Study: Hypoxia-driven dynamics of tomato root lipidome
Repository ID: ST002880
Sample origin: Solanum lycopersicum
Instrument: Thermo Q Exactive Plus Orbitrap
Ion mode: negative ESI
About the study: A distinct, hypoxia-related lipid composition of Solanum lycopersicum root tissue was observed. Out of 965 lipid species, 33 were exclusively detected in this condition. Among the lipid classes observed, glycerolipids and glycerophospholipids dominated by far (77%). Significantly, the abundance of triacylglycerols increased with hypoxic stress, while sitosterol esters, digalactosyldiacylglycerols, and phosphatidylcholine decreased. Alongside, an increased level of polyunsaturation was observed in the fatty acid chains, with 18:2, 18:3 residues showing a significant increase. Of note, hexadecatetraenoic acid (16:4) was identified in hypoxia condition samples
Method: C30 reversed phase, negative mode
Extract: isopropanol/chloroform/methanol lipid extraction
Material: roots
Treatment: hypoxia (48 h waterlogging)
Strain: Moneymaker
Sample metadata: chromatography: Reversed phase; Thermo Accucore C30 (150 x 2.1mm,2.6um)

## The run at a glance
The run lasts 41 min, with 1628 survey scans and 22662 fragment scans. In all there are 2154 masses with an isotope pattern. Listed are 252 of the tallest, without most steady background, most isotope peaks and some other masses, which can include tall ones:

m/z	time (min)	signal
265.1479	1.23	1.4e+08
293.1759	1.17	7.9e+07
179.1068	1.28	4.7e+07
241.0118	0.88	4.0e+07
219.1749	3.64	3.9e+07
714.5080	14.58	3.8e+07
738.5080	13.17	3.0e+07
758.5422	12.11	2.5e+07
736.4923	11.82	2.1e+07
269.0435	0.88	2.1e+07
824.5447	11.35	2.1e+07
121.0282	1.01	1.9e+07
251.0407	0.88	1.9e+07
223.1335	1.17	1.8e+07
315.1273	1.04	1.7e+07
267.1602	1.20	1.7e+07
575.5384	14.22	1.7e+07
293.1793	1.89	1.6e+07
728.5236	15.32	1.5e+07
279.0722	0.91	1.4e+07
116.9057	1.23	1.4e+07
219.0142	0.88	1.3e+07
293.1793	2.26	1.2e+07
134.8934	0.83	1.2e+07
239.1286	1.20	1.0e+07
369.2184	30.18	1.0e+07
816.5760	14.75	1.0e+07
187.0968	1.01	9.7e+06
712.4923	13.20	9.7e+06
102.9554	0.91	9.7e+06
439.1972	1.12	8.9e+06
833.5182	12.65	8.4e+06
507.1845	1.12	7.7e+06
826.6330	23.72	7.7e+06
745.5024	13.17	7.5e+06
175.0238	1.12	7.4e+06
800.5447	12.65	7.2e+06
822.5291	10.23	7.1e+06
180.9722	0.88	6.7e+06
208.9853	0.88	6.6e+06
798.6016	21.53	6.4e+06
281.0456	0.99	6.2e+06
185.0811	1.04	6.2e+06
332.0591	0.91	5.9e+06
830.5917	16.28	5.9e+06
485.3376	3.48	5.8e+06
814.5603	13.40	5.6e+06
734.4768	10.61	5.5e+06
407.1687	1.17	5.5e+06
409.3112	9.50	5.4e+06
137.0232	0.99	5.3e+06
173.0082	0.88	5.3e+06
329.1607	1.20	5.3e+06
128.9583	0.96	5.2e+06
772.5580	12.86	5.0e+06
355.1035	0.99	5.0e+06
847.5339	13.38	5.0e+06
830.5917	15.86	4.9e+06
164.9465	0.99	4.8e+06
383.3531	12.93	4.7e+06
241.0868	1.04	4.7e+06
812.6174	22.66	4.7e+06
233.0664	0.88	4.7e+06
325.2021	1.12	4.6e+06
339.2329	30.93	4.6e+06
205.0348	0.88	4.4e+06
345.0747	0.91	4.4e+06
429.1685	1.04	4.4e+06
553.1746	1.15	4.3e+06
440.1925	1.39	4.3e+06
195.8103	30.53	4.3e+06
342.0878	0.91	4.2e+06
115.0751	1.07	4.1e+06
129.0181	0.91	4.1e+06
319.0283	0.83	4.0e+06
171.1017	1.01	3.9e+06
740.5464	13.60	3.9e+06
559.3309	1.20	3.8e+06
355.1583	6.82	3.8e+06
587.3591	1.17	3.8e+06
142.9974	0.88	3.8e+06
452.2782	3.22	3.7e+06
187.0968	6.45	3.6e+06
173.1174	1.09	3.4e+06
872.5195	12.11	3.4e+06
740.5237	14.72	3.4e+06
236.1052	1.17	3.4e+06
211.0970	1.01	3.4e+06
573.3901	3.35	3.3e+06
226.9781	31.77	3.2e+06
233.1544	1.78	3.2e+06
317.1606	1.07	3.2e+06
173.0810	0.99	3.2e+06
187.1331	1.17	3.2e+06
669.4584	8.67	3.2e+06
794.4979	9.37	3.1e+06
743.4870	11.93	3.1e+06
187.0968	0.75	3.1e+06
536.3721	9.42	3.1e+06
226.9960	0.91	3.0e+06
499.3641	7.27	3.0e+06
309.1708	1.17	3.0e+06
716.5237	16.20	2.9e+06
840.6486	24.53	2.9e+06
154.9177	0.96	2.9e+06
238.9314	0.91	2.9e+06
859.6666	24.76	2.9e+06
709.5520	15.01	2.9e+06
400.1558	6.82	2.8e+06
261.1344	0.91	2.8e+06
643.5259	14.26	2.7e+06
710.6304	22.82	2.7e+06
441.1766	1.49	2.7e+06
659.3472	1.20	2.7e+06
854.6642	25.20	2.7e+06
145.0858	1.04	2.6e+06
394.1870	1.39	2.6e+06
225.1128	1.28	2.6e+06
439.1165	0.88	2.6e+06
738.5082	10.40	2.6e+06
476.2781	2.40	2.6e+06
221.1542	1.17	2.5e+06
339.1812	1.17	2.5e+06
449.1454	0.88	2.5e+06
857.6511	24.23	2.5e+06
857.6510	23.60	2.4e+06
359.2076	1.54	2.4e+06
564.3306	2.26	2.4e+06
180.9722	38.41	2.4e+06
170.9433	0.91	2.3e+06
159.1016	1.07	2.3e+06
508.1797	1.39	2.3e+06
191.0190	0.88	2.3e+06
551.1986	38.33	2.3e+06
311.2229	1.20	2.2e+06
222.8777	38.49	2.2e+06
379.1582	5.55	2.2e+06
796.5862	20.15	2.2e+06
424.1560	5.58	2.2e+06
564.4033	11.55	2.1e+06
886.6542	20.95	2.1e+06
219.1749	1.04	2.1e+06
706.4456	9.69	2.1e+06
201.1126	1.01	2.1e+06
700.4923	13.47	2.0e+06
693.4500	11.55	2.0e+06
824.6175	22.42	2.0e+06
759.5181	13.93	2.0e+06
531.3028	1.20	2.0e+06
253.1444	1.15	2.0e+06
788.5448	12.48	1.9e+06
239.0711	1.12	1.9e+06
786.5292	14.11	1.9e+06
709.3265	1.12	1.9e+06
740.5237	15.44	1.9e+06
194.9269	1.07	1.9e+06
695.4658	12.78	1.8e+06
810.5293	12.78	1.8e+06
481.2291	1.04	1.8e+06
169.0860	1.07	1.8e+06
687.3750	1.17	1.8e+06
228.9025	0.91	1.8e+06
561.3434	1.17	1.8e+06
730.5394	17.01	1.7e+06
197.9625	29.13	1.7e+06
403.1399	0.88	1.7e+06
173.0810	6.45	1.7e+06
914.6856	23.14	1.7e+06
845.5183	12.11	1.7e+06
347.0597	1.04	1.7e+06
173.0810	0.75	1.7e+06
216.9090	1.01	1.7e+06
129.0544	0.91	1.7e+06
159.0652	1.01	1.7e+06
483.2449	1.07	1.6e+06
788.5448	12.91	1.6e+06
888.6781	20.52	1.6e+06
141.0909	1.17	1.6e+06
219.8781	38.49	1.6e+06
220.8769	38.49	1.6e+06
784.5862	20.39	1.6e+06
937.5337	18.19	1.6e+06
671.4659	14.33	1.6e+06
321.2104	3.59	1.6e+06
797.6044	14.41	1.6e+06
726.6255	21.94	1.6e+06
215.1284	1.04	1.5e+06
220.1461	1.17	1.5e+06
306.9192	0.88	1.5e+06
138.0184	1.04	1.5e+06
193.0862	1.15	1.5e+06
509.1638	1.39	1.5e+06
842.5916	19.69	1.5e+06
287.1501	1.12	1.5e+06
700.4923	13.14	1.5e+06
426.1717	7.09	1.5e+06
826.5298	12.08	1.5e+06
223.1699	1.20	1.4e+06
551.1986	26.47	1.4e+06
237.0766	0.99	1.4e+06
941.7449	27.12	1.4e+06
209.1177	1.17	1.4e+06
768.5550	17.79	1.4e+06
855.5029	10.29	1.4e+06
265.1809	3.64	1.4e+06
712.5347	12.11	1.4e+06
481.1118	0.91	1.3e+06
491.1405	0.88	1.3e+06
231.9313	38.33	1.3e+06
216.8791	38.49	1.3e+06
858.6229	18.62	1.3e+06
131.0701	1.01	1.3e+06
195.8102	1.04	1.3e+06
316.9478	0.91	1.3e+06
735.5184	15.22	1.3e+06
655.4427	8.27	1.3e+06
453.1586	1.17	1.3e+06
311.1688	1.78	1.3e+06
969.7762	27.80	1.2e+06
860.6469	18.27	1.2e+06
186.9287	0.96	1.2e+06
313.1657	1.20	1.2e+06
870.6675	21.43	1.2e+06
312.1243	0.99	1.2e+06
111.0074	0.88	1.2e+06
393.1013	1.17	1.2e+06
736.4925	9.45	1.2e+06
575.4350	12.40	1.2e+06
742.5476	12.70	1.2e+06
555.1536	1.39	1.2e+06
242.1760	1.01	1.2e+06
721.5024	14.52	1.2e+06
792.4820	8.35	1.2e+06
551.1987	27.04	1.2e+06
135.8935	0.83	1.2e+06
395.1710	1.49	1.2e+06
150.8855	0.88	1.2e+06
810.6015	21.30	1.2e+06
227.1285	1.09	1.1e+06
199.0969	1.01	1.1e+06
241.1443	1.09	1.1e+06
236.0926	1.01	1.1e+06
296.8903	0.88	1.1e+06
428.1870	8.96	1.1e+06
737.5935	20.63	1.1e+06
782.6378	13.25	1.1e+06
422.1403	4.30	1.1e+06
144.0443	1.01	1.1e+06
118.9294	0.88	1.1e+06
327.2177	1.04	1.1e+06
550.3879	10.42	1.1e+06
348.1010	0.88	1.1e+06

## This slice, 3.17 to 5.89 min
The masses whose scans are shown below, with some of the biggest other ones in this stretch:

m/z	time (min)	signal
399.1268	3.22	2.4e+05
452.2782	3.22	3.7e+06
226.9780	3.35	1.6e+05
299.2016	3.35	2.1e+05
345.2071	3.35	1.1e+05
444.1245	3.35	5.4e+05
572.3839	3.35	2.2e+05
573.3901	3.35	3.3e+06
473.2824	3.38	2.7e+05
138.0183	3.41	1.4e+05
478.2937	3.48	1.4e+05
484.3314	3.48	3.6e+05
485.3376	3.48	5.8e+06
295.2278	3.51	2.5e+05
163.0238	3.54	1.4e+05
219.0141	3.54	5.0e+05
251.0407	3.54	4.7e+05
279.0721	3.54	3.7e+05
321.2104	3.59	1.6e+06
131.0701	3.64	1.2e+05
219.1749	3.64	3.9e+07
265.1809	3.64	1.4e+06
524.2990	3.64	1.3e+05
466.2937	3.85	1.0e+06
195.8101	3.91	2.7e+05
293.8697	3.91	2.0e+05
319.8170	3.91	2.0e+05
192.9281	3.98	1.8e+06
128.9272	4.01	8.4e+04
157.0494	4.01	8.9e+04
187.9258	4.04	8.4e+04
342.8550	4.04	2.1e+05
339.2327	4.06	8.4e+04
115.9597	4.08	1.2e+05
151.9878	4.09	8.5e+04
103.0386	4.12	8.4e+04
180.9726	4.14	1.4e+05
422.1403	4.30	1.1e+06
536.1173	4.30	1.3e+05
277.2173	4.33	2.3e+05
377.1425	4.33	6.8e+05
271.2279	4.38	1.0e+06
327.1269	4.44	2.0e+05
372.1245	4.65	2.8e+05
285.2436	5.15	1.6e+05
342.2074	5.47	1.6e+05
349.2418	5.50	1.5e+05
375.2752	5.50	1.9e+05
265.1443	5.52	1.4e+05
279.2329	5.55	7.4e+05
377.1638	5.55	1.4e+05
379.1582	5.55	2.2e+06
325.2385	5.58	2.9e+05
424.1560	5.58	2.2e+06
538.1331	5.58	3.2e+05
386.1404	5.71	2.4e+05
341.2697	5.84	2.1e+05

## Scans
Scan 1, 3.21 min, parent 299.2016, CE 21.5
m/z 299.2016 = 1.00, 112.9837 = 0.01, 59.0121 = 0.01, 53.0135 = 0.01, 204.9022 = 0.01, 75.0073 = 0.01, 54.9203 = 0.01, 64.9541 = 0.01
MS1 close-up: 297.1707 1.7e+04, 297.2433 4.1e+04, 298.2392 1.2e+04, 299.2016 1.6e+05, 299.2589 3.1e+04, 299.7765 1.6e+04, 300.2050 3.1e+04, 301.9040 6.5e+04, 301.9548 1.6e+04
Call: Best ion formula, uncertain: C20H27O2-. Another ion of the same compound would help confirm this.

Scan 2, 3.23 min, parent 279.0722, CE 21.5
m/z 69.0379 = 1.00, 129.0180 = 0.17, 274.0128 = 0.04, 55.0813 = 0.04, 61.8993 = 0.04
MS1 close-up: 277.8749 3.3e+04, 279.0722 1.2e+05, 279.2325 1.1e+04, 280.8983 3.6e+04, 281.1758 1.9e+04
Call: Best ion formula, uncertain: C10H15O9-. A better scan would help confirm this. Some main peaks are unassigned, so the spectrum may be mixed.

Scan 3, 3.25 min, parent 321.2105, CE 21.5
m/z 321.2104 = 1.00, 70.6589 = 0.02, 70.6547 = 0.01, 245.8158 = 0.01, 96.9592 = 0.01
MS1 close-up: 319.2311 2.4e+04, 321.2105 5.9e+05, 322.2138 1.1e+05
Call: Best ion formula, uncertain: C16H33O4S-. A better scan would help confirm this.

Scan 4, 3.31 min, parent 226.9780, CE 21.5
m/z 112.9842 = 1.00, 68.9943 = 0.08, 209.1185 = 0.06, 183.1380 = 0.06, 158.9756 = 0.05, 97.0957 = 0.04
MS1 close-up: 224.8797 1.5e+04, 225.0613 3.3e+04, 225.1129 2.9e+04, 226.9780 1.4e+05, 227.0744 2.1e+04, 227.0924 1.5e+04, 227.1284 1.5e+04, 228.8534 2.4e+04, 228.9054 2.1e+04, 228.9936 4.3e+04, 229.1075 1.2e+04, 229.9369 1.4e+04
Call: Likely inorganic or metal-containing ion. A better scan would help confirm this. (p = 0.78)

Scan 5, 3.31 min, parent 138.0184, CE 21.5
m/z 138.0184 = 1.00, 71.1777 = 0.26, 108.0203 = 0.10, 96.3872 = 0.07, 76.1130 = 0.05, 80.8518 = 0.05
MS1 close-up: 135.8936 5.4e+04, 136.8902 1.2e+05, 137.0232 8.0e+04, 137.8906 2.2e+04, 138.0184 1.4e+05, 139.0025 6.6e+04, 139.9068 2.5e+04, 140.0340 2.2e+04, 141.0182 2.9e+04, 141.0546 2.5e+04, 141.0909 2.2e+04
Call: Likely inorganic or metal-containing ion. A better scan would help confirm this. (p = 0.78)

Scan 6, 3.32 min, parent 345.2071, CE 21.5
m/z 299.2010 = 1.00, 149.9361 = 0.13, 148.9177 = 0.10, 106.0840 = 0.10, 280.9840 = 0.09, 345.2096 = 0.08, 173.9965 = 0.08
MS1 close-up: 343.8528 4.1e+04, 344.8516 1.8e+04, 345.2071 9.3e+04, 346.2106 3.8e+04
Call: Composition C21H29O4-; not identified further. (p = 1.00)

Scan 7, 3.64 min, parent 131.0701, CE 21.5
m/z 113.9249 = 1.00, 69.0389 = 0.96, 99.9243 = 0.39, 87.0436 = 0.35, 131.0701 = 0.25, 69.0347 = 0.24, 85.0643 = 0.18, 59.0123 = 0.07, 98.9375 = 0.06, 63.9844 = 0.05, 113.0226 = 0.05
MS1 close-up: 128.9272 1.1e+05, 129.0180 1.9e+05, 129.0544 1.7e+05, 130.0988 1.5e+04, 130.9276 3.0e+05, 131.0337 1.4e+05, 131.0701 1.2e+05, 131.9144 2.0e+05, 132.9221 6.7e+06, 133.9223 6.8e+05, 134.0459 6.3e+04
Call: Unknown. The spectrum may be mixed.

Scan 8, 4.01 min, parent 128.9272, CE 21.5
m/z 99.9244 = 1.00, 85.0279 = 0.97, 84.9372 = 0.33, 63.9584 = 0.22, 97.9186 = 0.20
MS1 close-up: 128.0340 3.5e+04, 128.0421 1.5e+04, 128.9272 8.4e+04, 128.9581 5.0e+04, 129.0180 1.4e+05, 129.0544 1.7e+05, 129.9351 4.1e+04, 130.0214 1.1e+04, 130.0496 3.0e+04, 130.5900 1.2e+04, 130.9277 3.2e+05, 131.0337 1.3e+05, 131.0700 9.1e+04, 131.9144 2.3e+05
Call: Likely inorganic or metal-containing ion. (p = 0.65) The spectrum may be mixed.

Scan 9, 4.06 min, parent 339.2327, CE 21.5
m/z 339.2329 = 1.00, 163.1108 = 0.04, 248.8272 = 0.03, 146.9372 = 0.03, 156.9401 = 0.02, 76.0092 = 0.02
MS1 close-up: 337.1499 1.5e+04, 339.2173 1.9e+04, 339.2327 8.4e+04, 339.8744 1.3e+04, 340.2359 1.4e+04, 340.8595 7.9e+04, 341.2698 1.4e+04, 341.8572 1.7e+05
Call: Composition C23H31O2-; not identified further. A better scan would help confirm this.

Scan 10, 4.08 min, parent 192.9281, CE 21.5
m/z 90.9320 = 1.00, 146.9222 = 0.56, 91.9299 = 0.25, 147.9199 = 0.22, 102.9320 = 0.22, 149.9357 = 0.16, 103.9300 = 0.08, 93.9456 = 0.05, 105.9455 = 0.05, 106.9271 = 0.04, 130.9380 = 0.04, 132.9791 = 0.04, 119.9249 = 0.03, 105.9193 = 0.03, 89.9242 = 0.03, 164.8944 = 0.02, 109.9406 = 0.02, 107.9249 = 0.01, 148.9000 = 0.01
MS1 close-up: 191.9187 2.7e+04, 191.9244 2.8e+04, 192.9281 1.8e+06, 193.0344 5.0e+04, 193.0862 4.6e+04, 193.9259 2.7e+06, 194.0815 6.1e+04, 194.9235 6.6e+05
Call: Likely inorganic or metal-containing ion. (p = 0.80)

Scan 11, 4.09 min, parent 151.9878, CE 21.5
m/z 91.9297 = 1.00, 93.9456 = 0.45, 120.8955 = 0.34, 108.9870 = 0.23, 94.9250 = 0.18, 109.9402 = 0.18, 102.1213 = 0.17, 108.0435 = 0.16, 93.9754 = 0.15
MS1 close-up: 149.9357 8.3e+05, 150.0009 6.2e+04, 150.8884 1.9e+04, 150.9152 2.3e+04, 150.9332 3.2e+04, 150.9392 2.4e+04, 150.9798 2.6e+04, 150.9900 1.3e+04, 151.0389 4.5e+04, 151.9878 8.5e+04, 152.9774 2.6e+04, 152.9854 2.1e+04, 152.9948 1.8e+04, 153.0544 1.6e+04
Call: Likely inorganic or metal-containing ion. (p = 0.80)

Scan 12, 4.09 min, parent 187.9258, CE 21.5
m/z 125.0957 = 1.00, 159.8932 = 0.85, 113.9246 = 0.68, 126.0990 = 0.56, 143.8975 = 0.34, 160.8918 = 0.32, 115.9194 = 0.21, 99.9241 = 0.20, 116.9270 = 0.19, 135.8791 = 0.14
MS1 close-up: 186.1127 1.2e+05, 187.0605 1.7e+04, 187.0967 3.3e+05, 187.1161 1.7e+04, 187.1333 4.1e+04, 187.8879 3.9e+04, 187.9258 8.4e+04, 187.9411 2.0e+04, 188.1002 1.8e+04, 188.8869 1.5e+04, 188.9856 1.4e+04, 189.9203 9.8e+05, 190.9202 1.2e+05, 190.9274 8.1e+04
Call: Likely inorganic or metal-containing ion. (p = 0.80)

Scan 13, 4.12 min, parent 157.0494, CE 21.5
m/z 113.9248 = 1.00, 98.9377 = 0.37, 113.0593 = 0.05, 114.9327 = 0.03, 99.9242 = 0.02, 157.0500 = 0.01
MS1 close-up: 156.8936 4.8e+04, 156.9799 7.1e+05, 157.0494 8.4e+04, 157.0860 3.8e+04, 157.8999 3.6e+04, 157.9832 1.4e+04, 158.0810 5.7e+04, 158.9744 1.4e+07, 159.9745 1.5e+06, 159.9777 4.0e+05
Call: Likely inorganic or metal-containing ion. (p = 0.80) The spectrum may be mixed.

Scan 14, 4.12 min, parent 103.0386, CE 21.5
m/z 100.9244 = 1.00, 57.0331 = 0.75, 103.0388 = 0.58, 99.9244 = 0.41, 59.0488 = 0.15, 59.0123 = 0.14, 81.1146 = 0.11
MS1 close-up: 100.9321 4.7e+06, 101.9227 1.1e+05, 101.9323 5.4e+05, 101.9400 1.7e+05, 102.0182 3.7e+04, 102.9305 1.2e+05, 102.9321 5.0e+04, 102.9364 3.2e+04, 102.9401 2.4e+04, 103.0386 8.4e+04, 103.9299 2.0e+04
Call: Losses from the precursor: CH2O2 to 57.0331. The spectrum may be mixed.

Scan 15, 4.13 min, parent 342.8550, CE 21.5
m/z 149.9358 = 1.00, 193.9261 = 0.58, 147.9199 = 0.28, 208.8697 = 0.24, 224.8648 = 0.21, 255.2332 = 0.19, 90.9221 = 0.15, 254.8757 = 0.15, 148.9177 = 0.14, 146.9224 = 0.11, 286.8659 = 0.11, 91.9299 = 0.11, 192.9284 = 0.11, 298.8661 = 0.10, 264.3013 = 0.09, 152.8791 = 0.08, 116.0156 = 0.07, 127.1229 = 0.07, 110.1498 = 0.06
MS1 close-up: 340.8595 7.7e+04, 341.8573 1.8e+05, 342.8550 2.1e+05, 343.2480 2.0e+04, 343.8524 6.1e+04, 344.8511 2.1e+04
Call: Likely inorganic or metal-containing ion. (p = 0.80)

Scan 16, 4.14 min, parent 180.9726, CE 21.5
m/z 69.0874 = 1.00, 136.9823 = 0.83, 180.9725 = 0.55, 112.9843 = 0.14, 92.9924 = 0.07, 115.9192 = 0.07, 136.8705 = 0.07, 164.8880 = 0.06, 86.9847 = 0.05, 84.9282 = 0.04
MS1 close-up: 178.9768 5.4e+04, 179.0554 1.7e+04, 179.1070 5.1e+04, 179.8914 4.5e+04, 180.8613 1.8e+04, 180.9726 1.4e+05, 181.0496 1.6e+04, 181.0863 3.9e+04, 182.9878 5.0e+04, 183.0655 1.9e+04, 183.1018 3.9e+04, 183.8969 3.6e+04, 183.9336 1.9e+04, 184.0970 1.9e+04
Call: Likely inorganic or metal-containing ion. A better scan would help confirm this. (p = 0.78)

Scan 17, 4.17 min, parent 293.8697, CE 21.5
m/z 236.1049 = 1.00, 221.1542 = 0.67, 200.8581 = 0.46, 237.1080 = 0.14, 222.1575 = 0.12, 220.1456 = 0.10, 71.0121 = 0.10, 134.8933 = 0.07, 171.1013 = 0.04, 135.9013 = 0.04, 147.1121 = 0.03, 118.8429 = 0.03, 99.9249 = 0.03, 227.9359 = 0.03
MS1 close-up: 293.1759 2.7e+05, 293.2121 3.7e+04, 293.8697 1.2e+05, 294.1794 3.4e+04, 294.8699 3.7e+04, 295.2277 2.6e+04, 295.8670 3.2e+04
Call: Likely inorganic or metal-containing ion. (p = 0.80) The spectrum may be mixed.

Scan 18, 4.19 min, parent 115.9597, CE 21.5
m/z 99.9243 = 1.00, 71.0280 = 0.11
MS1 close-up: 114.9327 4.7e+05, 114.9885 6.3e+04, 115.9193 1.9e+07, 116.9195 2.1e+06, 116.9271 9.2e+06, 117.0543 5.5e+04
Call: Likely inorganic or metal-containing ion. A better scan would help confirm this. (p = 0.78) The spectrum may be mixed.

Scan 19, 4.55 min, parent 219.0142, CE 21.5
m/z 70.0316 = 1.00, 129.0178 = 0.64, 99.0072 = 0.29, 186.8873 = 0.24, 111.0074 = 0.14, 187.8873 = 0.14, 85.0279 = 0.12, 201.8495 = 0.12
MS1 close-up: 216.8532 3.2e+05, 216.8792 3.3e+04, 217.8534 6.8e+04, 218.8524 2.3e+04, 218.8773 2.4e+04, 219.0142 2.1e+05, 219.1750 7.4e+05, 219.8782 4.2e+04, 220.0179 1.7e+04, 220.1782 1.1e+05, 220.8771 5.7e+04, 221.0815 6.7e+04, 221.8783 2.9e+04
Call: Composition C7H7O8-; not identified further. May be an in-source fragment. The spectrum may be mixed.

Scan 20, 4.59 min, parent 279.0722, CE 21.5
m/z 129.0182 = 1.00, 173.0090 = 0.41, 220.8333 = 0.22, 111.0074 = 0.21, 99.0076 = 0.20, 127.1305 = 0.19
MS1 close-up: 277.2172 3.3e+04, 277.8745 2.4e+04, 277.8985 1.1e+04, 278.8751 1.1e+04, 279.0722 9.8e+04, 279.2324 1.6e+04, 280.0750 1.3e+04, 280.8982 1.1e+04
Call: Composition C10H15O9-; not identified further.

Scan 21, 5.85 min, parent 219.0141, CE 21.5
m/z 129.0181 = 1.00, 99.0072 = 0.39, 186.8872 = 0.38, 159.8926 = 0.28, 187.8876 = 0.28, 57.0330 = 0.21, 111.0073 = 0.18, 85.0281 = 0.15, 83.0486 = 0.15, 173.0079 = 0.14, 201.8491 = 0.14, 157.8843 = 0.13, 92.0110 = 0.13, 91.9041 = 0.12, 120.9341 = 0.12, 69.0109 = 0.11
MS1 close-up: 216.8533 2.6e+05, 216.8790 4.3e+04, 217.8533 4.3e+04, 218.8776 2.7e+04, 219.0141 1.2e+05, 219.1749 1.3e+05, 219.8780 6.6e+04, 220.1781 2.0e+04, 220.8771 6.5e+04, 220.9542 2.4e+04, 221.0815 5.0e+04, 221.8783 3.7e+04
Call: Best ion formula, uncertain: C7H7O8-. May be an in-source fragment. The spectrum may be mixed.

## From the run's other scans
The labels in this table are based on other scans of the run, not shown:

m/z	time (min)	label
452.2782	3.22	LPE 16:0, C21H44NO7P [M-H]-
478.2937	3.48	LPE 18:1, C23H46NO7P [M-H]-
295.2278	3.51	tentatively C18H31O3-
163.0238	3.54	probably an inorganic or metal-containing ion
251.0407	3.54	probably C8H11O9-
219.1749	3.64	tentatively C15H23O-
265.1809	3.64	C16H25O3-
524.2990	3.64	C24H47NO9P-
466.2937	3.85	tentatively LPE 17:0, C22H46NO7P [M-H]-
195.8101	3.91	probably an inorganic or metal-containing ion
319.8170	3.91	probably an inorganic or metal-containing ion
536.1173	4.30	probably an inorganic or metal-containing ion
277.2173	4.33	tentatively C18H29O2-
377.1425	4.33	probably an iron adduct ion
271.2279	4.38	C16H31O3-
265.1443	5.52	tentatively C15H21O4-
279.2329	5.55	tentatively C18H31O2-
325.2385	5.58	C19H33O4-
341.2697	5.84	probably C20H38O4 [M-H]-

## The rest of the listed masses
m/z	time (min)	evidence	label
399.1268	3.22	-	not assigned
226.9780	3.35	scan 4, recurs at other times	probably an inorganic or metal-containing ion (perhaps background, or a peak's tail)
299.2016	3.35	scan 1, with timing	C20H27O2-, probably an in-source fragment of the molecule that gives 345.2071 (C21H29O4-)
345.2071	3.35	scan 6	C21H29O4-
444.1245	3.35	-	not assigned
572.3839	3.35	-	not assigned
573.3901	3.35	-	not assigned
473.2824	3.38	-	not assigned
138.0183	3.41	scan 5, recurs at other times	probably an inorganic or metal-containing ion (perhaps background, or a peak's tail)
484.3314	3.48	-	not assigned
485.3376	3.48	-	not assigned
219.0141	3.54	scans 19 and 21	probably C7H7O8- (the spectrum may be mixed)
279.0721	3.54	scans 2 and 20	tentatively C10H15O9- (the spectrum may be mixed)
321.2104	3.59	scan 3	tentatively C16H33O4S-
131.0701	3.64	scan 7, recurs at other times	not assigned (perhaps background, or a peak's tail)
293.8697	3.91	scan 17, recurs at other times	probably an inorganic or metal-containing ion (perhaps background, or a peak's tail)
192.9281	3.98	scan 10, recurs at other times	probably an inorganic or metal-containing ion (perhaps background, or a peak's tail)
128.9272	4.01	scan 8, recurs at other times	probably an inorganic or metal-containing ion (perhaps background, or a peak's tail)
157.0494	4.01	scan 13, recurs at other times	probably an inorganic or metal-containing ion (perhaps background, or a peak's tail)
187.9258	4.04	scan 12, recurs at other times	probably an inorganic or metal-containing ion (perhaps background, or a peak's tail)
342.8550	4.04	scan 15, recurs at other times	probably an inorganic or metal-containing ion (perhaps background, or a peak's tail)
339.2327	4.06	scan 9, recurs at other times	probably C23H31O2- (perhaps background, or a peak's tail)
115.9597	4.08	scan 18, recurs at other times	probably an inorganic or metal-containing ion (perhaps background, or a peak's tail)
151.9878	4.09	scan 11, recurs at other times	probably an inorganic or metal-containing ion (perhaps background, or a peak's tail)
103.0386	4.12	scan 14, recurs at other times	not assigned (perhaps background, or a peak's tail)
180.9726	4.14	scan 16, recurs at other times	probably an inorganic or metal-containing ion (perhaps background, or a peak's tail)
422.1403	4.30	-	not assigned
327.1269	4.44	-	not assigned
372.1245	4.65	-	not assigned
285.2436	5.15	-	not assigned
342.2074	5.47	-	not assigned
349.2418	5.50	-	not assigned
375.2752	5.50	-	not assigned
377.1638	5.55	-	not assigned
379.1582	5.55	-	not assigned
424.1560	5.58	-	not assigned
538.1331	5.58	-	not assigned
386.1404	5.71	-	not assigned